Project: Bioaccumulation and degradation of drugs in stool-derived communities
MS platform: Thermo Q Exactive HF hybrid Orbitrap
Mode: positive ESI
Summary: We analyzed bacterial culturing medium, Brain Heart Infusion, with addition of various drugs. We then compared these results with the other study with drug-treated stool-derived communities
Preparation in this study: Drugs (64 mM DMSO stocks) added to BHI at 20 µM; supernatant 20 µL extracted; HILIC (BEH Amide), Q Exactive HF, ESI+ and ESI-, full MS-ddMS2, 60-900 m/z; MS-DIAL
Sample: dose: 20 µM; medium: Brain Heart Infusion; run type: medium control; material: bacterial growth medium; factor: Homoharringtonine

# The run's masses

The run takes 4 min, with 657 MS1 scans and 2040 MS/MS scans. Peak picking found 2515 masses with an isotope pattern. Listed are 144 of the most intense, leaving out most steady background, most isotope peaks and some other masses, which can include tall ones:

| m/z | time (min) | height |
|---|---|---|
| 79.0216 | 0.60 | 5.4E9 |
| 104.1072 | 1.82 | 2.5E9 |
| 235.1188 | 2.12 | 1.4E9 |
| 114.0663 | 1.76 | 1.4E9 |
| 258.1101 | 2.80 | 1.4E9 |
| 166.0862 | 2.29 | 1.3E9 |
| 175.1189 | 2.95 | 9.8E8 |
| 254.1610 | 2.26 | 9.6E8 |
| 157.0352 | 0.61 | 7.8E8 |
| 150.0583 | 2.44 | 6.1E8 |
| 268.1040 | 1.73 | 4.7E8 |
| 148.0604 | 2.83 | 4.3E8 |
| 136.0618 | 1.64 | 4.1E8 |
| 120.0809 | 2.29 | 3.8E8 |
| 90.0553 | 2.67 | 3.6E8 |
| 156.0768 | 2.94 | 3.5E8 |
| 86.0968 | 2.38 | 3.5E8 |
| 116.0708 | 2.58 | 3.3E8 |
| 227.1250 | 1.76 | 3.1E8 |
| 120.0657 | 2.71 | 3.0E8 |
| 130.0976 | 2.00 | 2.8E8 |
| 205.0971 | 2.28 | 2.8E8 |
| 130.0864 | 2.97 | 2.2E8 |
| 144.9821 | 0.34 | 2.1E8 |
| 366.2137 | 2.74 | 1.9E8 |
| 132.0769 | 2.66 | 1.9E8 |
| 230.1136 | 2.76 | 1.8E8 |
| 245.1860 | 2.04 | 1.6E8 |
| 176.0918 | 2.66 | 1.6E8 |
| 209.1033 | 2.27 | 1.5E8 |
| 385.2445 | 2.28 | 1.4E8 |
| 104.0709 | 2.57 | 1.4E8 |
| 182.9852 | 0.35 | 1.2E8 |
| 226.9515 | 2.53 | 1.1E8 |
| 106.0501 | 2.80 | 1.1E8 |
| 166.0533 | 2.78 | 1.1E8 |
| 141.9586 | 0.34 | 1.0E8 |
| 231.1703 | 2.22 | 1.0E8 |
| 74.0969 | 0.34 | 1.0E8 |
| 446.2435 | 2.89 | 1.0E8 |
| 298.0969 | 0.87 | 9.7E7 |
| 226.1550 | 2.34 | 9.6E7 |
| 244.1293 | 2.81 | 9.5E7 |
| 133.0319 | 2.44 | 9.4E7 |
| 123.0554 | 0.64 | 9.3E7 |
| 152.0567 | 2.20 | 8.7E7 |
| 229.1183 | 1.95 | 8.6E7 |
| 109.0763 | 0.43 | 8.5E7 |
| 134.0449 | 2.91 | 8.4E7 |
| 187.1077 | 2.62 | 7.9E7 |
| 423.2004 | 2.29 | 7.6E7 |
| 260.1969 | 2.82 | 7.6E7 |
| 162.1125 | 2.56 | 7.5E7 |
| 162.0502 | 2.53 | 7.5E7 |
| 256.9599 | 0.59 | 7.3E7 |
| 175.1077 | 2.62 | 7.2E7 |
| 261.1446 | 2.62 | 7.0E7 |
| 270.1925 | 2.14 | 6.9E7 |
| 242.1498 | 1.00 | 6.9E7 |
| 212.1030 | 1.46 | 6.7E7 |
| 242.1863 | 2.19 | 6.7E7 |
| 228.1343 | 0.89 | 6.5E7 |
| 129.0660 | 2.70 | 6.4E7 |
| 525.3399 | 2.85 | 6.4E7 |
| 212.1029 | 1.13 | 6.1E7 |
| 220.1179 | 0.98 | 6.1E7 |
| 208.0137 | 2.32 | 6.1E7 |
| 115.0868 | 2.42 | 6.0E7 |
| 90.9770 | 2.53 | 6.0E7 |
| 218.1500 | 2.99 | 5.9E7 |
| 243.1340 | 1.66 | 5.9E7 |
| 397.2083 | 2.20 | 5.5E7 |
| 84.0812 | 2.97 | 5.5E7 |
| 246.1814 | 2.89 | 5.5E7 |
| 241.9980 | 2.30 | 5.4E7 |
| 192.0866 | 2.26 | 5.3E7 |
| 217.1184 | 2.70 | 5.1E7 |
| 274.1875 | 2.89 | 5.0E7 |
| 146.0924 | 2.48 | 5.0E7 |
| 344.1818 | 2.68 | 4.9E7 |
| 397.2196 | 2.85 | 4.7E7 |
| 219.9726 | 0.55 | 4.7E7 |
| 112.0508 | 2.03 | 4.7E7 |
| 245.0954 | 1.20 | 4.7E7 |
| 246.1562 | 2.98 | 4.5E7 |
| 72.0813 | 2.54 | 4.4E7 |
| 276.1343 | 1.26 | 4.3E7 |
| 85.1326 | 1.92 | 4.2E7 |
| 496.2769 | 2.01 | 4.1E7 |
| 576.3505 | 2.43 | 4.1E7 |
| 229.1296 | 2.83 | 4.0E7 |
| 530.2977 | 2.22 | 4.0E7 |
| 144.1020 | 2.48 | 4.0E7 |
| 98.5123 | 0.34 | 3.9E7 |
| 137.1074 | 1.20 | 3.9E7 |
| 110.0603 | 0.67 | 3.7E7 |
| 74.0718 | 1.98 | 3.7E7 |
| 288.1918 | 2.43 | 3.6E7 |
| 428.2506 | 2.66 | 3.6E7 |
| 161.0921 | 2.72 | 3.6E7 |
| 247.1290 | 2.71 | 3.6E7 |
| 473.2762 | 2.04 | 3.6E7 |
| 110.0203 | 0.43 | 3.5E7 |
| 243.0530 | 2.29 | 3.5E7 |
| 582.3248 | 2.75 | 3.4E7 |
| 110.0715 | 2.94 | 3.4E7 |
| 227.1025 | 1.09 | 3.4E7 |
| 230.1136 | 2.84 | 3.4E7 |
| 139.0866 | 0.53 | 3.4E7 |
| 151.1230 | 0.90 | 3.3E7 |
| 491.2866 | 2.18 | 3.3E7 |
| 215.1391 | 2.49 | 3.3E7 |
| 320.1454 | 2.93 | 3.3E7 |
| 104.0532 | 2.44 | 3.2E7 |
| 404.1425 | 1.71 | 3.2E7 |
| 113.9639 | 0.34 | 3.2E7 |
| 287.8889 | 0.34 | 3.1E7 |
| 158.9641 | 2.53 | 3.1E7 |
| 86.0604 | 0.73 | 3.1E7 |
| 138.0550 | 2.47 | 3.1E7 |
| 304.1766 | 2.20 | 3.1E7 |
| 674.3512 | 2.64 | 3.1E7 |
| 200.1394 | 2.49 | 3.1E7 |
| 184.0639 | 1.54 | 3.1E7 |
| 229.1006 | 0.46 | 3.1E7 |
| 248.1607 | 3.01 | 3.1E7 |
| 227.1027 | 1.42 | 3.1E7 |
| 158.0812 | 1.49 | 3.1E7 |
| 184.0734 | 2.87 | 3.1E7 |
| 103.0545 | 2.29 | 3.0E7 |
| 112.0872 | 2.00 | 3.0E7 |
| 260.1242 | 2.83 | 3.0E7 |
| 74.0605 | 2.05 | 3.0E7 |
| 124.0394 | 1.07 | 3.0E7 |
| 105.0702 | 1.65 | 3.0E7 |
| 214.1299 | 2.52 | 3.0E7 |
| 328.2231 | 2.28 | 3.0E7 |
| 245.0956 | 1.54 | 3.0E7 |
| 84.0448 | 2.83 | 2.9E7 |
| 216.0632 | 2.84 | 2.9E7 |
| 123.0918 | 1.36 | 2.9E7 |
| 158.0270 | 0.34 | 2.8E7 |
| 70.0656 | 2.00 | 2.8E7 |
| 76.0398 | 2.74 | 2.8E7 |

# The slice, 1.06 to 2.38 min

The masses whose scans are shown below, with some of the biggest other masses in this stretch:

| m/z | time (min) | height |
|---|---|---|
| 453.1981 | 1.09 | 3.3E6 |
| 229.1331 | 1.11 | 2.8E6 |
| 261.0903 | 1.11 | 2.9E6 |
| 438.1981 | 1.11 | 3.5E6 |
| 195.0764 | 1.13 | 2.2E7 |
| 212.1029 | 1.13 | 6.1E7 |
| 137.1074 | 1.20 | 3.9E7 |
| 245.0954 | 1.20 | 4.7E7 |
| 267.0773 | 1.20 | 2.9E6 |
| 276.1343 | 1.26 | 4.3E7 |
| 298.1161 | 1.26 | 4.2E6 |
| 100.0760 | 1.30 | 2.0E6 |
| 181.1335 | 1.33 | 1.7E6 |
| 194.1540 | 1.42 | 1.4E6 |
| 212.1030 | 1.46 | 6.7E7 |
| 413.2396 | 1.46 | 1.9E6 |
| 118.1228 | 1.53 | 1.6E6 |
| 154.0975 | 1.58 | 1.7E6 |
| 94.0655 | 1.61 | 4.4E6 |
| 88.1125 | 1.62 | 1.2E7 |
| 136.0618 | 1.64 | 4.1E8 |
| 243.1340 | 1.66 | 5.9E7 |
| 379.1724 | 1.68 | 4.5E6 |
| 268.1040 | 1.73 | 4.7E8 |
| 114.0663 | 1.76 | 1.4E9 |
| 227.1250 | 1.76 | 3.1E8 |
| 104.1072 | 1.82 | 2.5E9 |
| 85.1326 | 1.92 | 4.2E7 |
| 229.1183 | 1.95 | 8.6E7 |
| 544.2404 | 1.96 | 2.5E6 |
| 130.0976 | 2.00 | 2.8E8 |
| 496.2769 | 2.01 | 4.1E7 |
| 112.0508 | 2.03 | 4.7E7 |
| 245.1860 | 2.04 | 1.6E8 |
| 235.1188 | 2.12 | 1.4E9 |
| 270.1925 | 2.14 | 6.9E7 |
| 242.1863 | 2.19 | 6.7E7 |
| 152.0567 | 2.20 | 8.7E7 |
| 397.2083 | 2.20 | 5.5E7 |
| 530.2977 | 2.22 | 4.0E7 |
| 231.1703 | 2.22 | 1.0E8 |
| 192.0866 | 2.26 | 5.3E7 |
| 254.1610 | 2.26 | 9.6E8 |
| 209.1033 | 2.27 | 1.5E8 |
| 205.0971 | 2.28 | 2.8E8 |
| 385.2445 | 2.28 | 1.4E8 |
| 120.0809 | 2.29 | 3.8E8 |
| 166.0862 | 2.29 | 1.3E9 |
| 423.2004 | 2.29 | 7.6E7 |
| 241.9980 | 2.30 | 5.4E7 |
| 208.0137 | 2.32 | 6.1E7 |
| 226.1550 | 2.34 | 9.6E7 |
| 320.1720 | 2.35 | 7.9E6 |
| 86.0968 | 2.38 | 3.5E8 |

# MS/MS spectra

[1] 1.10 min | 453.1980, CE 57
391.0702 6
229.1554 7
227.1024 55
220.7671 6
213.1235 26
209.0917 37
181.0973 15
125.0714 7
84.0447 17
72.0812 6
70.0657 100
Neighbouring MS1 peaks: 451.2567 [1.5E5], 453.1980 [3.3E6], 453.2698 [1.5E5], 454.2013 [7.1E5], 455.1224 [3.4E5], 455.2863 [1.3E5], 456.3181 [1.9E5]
The ion is C20H29N4O8+.

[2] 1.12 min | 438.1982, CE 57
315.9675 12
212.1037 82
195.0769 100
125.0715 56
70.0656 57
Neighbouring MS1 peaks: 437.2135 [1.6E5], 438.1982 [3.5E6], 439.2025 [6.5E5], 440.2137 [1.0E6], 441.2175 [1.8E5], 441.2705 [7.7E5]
Ranked ion formulas (unconfirmed): C19H28N5O7+ 0.25. Low-mass fragments fit 125.0715 C6H9N2O+, 70.0656 C4H8N+. Possible markers: 70.0656 (proline immonium).

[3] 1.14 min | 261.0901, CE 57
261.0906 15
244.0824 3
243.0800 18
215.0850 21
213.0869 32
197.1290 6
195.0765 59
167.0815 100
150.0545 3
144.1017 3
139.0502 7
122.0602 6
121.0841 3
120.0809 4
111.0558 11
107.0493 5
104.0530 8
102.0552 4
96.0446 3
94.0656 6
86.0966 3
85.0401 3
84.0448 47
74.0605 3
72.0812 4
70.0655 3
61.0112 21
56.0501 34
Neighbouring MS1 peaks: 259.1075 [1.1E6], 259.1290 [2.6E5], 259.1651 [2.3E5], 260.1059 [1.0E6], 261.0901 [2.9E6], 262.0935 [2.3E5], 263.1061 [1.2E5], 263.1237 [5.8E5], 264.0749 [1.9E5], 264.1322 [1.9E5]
Likely formula C10H16N2O4S ([M+H]+, ion C10H17N2O4S+).
Possible structures for C10H16N2O4S [M+H]+ (probability):
  CSCCC1NC(=O)C(CCC(=O)O)NC1=O (in silico) (17%)
  other (83%)

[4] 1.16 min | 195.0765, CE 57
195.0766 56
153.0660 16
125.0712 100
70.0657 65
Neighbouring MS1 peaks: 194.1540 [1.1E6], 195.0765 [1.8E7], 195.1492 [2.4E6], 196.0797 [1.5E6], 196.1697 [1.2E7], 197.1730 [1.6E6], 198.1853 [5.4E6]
The ion is C9H11N2O3+.

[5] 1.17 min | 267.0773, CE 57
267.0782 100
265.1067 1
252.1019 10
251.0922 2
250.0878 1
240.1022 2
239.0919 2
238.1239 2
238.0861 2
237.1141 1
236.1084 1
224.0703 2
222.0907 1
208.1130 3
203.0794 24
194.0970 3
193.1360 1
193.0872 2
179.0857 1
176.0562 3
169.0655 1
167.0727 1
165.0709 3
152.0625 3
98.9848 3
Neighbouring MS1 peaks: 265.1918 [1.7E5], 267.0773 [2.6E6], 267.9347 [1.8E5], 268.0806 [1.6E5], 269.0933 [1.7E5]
Likely formula C10H16N2O3S ([M+Na]+, ion C10H16N2NaO3S+). Likely class: Carboxylic acids and derivatives. Another ion of the same compound would help confirm this.

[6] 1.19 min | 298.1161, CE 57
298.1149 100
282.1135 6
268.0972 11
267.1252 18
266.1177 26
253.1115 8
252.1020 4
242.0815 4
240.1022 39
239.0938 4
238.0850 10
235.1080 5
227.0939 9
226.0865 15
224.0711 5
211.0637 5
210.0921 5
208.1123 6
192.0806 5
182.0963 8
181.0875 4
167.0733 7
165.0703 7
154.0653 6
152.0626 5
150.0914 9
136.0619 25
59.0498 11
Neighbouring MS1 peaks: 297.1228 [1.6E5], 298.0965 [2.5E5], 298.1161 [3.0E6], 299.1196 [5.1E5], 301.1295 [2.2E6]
The ion is C14H17N3NaO3+. Another ion of the same compound would help confirm this.

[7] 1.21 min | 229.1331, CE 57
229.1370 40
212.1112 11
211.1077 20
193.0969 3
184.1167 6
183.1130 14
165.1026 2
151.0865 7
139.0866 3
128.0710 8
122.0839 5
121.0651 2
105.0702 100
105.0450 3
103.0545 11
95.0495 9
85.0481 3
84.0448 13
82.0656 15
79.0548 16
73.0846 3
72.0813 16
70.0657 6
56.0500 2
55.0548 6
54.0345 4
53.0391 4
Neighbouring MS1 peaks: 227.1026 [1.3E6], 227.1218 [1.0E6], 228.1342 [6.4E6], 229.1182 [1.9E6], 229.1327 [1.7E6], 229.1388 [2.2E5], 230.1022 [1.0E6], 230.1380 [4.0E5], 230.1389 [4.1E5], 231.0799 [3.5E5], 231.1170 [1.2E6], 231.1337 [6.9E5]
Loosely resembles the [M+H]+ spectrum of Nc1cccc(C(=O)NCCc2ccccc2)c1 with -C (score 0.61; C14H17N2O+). Ranked ion formulas (unconfirmed): C14H17N2O+ 0.26. Low-mass fragments fit 105.0702 C8H9+, 84.0448 C4H6NO+, 82.0656 C5H8N+, 79.0548 C6H7+, 72.0813 C4H10N+. The spectrum may be mixed.

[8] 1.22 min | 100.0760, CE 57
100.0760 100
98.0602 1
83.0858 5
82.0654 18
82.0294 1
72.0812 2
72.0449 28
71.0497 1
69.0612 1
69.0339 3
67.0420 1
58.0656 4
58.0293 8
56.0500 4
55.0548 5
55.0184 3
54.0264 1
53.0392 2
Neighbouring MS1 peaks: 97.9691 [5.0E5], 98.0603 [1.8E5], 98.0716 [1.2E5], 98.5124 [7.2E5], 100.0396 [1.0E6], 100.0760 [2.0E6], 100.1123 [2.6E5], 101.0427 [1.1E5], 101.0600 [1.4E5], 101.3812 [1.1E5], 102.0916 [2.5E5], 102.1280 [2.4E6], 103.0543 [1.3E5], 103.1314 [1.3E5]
The ion is C5H10NO+. Possibly formed in the source.

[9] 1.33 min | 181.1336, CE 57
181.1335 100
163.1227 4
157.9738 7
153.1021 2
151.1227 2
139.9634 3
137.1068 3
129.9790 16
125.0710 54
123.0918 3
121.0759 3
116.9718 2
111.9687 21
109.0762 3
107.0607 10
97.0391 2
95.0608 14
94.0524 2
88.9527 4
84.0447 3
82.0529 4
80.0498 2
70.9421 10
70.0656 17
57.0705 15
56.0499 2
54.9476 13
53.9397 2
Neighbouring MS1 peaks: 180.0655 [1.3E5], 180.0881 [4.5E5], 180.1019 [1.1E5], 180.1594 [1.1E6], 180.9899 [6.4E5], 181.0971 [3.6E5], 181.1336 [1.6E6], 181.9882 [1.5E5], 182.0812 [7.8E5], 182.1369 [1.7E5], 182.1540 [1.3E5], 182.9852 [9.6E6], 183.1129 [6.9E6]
The ion is C10H17N2O+.

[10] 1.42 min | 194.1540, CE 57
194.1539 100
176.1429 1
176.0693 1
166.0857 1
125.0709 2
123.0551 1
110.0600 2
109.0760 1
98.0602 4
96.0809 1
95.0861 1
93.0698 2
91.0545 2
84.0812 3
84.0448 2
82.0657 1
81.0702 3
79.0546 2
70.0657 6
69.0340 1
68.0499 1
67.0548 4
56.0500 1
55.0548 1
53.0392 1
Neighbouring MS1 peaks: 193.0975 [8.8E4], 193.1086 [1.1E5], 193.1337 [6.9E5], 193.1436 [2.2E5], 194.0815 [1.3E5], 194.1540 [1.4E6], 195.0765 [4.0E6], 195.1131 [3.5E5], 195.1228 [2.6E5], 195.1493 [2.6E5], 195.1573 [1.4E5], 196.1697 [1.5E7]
Likely formula C12H19NO ([M+H]+, ion C12H20NO+).
Possible structures for C12H19NO [M+H]+ (probability):
  1-azatricyclo[7.3.1.05,13]tridecan-2-one, O=C1CCC2CCCC3CCCN1C32 (15%)
  4-methyl-9-azatricyclo[7.3.0.03,5]dodecan-8-one, CC1C2CCC(=O)N3CCCC3CC12 (6%)
  C=CCC1CCCC(=O)N2CCCC12 (5%)
  other (74%)

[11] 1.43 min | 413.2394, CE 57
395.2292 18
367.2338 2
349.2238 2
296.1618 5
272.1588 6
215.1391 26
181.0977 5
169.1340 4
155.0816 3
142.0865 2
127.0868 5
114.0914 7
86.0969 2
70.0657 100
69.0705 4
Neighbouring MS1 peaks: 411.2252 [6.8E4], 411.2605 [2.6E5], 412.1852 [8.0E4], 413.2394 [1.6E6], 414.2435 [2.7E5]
Likely formula C19H32N4O6 ([M+H]+, ion C19H33N4O6+). Likely class: Polypeptides.
Possible structures for C19H32N4O6 [M+H]+ (probability):
  CCC(C)C(NC=O)C(=O)NCC(=O)N1CCCC1C(=O)NC(C(=O)O)C(C)C (in silico) (17%)
  other (83%)

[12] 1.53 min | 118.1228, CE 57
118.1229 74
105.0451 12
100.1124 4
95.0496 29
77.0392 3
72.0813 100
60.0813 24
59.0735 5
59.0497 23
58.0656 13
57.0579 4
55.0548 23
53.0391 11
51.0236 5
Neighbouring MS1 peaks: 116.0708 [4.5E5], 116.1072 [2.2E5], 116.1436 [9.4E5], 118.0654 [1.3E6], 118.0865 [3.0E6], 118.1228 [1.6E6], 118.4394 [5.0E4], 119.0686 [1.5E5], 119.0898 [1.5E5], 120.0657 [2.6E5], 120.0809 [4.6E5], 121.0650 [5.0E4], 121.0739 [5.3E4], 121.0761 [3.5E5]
The ion is C6H16NO+. Likely class: Organonitrogen compounds.

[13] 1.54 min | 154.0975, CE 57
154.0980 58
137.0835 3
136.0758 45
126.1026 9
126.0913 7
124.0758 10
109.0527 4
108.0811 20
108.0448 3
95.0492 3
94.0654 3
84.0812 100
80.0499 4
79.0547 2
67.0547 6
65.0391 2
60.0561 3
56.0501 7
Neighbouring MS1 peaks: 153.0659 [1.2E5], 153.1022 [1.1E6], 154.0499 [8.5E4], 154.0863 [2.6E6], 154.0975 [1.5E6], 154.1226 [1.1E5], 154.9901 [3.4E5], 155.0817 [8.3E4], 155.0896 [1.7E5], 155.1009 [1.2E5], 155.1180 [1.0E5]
The ion is C7H12N3O+.

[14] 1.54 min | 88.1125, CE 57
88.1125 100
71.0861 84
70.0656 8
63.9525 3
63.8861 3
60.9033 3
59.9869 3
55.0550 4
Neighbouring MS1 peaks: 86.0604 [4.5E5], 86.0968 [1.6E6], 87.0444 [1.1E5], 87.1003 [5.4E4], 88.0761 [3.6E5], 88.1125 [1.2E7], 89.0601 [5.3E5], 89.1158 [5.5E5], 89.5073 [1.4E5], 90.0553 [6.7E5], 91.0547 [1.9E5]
The ion is C5H14N+. Possibly formed in the source.

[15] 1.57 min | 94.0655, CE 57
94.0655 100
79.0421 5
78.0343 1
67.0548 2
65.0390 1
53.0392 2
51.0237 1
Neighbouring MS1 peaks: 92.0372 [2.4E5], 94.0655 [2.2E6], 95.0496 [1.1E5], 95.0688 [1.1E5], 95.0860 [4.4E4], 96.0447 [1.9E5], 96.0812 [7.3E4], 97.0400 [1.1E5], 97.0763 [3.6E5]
The ion is C6H8N+.

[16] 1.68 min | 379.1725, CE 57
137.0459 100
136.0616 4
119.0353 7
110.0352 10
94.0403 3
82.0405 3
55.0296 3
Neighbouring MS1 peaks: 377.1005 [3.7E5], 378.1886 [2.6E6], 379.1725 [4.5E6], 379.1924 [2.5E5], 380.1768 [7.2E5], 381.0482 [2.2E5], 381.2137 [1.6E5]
Best ion formula, uncertain: C16H23N6O5+.

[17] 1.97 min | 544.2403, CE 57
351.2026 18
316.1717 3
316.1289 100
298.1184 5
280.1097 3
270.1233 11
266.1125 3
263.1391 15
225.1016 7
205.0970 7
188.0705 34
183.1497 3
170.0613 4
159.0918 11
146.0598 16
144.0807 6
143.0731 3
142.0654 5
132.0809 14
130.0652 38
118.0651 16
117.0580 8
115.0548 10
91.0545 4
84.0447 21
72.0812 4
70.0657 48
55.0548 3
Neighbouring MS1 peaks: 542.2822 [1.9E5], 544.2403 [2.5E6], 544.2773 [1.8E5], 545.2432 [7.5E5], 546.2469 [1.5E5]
Likely formula C26H33N5O8 ([M+H]+, ion C26H34N5O8+).

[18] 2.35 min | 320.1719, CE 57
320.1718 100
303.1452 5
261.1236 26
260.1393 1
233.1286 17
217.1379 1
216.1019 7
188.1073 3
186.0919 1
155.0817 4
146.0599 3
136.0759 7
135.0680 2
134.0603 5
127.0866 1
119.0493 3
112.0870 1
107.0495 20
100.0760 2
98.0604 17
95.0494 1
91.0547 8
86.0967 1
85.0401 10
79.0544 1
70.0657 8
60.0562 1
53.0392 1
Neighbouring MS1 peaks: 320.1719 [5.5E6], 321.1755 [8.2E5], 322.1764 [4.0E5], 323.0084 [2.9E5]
[M+H]+ of C15H21N5O3; a weak lead is N=C(N)NCCCC1NC(=O)C(Cc2ccc(O)cc2)NC1=O or something close to it.

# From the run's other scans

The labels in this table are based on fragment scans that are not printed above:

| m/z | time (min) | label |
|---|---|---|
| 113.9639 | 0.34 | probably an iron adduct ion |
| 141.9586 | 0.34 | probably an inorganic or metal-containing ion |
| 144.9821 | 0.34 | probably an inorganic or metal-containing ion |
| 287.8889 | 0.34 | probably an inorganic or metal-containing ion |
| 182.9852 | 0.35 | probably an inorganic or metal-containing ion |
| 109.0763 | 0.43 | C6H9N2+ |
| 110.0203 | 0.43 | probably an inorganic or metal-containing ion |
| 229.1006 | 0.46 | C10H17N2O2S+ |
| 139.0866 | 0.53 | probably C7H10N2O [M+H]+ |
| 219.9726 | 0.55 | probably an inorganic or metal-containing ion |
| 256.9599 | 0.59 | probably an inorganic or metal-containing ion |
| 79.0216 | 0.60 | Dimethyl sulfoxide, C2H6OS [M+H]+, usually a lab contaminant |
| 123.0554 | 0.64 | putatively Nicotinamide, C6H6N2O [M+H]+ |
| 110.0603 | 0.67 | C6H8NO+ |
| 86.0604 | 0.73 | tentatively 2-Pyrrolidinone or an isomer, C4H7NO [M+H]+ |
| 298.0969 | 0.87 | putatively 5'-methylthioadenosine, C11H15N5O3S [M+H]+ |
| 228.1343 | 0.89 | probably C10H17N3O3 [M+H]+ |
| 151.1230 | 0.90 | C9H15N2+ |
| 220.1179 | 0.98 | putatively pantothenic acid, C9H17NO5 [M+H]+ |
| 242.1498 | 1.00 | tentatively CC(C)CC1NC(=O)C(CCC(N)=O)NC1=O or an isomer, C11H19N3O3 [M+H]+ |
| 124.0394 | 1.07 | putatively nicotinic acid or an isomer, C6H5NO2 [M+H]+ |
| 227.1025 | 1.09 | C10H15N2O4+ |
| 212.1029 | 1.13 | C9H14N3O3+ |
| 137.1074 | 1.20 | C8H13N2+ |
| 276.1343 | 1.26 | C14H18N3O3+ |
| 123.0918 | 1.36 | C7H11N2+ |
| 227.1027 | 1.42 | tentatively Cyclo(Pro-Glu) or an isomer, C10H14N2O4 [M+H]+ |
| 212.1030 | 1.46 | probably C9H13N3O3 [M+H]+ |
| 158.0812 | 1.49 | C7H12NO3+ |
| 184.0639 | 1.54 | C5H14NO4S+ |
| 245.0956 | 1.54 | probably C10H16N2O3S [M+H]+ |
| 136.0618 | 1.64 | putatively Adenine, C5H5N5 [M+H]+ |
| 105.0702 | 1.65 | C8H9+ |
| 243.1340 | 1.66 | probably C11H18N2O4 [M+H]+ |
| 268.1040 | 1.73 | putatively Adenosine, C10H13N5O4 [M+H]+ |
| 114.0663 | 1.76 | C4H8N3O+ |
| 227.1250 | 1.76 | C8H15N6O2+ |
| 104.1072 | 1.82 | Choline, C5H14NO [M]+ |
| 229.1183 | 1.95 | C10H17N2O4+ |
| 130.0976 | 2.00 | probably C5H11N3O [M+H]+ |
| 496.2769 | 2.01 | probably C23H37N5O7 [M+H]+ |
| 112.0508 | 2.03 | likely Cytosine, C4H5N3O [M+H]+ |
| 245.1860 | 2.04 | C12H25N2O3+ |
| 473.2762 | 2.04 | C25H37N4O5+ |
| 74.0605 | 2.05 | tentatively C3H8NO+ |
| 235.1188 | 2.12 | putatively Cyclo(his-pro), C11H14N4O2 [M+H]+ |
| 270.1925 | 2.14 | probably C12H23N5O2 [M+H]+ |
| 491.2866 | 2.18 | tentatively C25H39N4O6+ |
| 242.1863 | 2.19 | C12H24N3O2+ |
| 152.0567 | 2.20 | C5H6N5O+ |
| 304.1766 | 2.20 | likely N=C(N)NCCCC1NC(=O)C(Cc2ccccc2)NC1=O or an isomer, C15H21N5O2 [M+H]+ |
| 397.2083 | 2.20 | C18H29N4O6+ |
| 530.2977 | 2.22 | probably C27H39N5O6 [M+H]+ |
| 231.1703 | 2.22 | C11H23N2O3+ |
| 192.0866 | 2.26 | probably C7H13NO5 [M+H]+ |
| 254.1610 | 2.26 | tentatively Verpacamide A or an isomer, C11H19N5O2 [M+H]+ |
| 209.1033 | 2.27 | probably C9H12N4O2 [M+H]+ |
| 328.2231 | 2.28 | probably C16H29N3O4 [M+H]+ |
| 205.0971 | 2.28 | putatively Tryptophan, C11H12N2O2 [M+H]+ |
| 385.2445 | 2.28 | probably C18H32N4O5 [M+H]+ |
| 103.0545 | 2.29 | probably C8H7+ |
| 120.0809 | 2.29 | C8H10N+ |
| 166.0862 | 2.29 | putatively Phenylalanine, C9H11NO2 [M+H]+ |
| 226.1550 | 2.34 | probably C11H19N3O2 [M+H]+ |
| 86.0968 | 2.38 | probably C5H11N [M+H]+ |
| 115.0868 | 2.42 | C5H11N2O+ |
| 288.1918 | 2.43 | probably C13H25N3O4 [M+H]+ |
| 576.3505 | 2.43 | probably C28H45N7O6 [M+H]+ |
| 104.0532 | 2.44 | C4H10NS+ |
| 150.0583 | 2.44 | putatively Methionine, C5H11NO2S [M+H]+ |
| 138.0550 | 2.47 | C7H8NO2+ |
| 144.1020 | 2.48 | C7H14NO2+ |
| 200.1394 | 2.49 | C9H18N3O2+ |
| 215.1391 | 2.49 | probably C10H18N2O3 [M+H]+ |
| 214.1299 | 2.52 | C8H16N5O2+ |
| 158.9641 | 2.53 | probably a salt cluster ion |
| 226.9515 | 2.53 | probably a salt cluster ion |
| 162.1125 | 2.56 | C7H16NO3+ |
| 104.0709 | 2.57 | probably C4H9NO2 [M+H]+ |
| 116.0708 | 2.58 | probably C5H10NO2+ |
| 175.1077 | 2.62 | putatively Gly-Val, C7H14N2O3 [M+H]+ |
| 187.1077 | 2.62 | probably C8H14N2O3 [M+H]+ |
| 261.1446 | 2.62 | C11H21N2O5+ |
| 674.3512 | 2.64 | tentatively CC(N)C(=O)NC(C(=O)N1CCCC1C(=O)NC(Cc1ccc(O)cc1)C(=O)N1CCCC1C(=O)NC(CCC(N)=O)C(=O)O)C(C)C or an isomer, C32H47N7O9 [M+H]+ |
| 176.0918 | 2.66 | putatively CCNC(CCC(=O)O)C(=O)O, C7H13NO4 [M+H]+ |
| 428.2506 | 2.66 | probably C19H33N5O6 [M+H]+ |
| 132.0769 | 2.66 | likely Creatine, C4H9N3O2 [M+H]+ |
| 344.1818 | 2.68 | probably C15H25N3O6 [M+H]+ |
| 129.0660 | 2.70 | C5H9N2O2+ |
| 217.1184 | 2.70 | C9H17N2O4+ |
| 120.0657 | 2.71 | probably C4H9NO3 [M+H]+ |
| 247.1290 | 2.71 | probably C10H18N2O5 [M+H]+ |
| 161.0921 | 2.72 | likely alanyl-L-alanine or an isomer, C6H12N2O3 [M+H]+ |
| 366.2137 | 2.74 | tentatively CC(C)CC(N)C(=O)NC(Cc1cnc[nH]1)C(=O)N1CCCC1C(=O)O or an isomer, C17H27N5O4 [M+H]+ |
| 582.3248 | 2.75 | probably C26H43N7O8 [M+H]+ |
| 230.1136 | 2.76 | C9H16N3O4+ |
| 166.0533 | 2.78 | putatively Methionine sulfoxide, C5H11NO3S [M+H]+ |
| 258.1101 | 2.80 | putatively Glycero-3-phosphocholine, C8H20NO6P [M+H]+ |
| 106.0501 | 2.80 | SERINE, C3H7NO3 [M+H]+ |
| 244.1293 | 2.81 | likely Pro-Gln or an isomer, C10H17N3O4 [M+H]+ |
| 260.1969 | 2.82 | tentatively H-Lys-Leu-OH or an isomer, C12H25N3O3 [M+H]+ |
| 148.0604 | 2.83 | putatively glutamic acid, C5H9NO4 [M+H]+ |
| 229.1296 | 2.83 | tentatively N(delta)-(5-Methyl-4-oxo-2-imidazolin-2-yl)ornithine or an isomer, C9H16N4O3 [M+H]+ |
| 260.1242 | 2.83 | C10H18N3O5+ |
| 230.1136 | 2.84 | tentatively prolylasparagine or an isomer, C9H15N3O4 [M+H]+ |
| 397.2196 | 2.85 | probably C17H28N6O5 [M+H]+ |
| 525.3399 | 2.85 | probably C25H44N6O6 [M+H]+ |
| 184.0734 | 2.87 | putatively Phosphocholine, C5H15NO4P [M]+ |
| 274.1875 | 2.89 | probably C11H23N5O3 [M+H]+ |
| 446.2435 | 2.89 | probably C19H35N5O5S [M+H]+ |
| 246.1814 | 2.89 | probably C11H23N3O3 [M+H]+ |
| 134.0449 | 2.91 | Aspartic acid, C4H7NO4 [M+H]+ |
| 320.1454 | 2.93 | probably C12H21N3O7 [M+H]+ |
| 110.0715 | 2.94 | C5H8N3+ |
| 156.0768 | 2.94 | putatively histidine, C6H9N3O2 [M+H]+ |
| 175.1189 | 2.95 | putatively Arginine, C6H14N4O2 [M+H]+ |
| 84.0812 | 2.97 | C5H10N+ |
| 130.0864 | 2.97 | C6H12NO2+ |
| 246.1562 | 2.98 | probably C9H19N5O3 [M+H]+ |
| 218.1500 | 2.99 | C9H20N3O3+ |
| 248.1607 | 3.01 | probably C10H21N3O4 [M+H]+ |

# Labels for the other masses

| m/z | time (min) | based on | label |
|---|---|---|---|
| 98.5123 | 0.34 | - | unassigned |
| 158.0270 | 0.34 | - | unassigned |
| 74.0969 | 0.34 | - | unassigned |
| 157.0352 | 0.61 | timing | probably [2M+H]+ of the molecule that gives 79.0216 (Dimethyl sulfoxide), usually a lab contaminant |
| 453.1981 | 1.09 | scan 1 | C20H29N4O8+ |
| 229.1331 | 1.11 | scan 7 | unassigned |
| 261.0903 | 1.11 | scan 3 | probably C10H16N2O4S [M+H]+ |
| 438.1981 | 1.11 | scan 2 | unassigned |
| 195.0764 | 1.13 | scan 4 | C9H11N2O3+ |
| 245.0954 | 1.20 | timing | probably [M+H]+ of the molecule that gives 267.0773 (C10H16N2O3S) |
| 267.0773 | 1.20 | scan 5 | probably C10H16N2O3S [M+Na]+ |
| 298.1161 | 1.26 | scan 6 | probably C14H17N3NaO3+ |
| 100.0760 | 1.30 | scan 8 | C5H10NO+ |
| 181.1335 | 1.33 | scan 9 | C10H17N2O+ |
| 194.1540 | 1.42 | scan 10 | probably C12H19NO [M+H]+ |
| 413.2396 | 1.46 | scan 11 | probably C19H32N4O6 [M+H]+ |
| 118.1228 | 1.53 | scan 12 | C6H16NO+ |
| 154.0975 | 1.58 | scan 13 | C7H12N3O+ |
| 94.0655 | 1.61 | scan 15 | C6H8N+ |
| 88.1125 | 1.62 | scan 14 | C5H14N+ |
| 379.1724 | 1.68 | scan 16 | tentatively C16H23N6O5+ |
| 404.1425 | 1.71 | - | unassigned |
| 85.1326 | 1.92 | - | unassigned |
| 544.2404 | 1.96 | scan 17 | probably C26H33N5O8 [M+H]+ |
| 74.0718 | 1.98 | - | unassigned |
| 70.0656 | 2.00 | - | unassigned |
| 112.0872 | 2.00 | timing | probably [M+H-H2O]+ of the molecule that gives 130.0976 (C5H11N3O) |
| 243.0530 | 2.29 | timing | probably [M+K]+ of the molecule that gives 205.0971 (putatively Tryptophan) |
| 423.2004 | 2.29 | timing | probably [M+K]+ of the molecule that gives 385.2445 (C18H32N4O5) |
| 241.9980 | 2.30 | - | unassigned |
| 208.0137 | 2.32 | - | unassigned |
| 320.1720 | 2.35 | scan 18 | tentatively N=C(N)NCCCC1NC(=O)C(Cc2ccc(O)cc2)NC1=O or an isomer, C15H21N5O3 [M+H]+ |
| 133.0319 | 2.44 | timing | probably [M+H-NH3]+ of the molecule that gives 150.0583 (putatively Methionine) |
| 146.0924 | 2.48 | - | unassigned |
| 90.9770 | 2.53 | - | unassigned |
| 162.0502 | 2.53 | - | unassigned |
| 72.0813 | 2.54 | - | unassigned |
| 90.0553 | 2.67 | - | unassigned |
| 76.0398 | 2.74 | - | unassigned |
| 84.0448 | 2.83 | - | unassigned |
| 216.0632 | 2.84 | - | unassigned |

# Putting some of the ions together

- At 0.60 min, 2 masses probably come from one molecule, Dimethyl sulfoxide (C2H6OS), usually a lab contaminant: 79.0216 [M+H]+ and 157.0352 [2M+H]+.
- At 1.20 min, 2 masses probably come from one molecule, C10H16N2O3S: 267.0773 [M+Na]+ and 245.0954 [M+H]+.
- At 2.00 min, 2 masses probably come from one molecule, C5H11N3O: 130.0976 [M+H]+ and 112.0872 [M+H-H2O]+.
- At 2.28 min, 2 masses probably come from one molecule, putatively Tryptophan (C11H12N2O2): 205.0971 [M+H]+ and 243.0530 [M+K]+.
- At 2.28 min, 2 masses probably come from one molecule, C18H32N4O5: 385.2445 [M+H]+ and 423.2004 [M+K]+.
- At 2.44 min, 2 masses probably come from one molecule, putatively Methionine (C5H11NO2S): 150.0583 [M+H]+ and 133.0319 [M+H-NH3]+.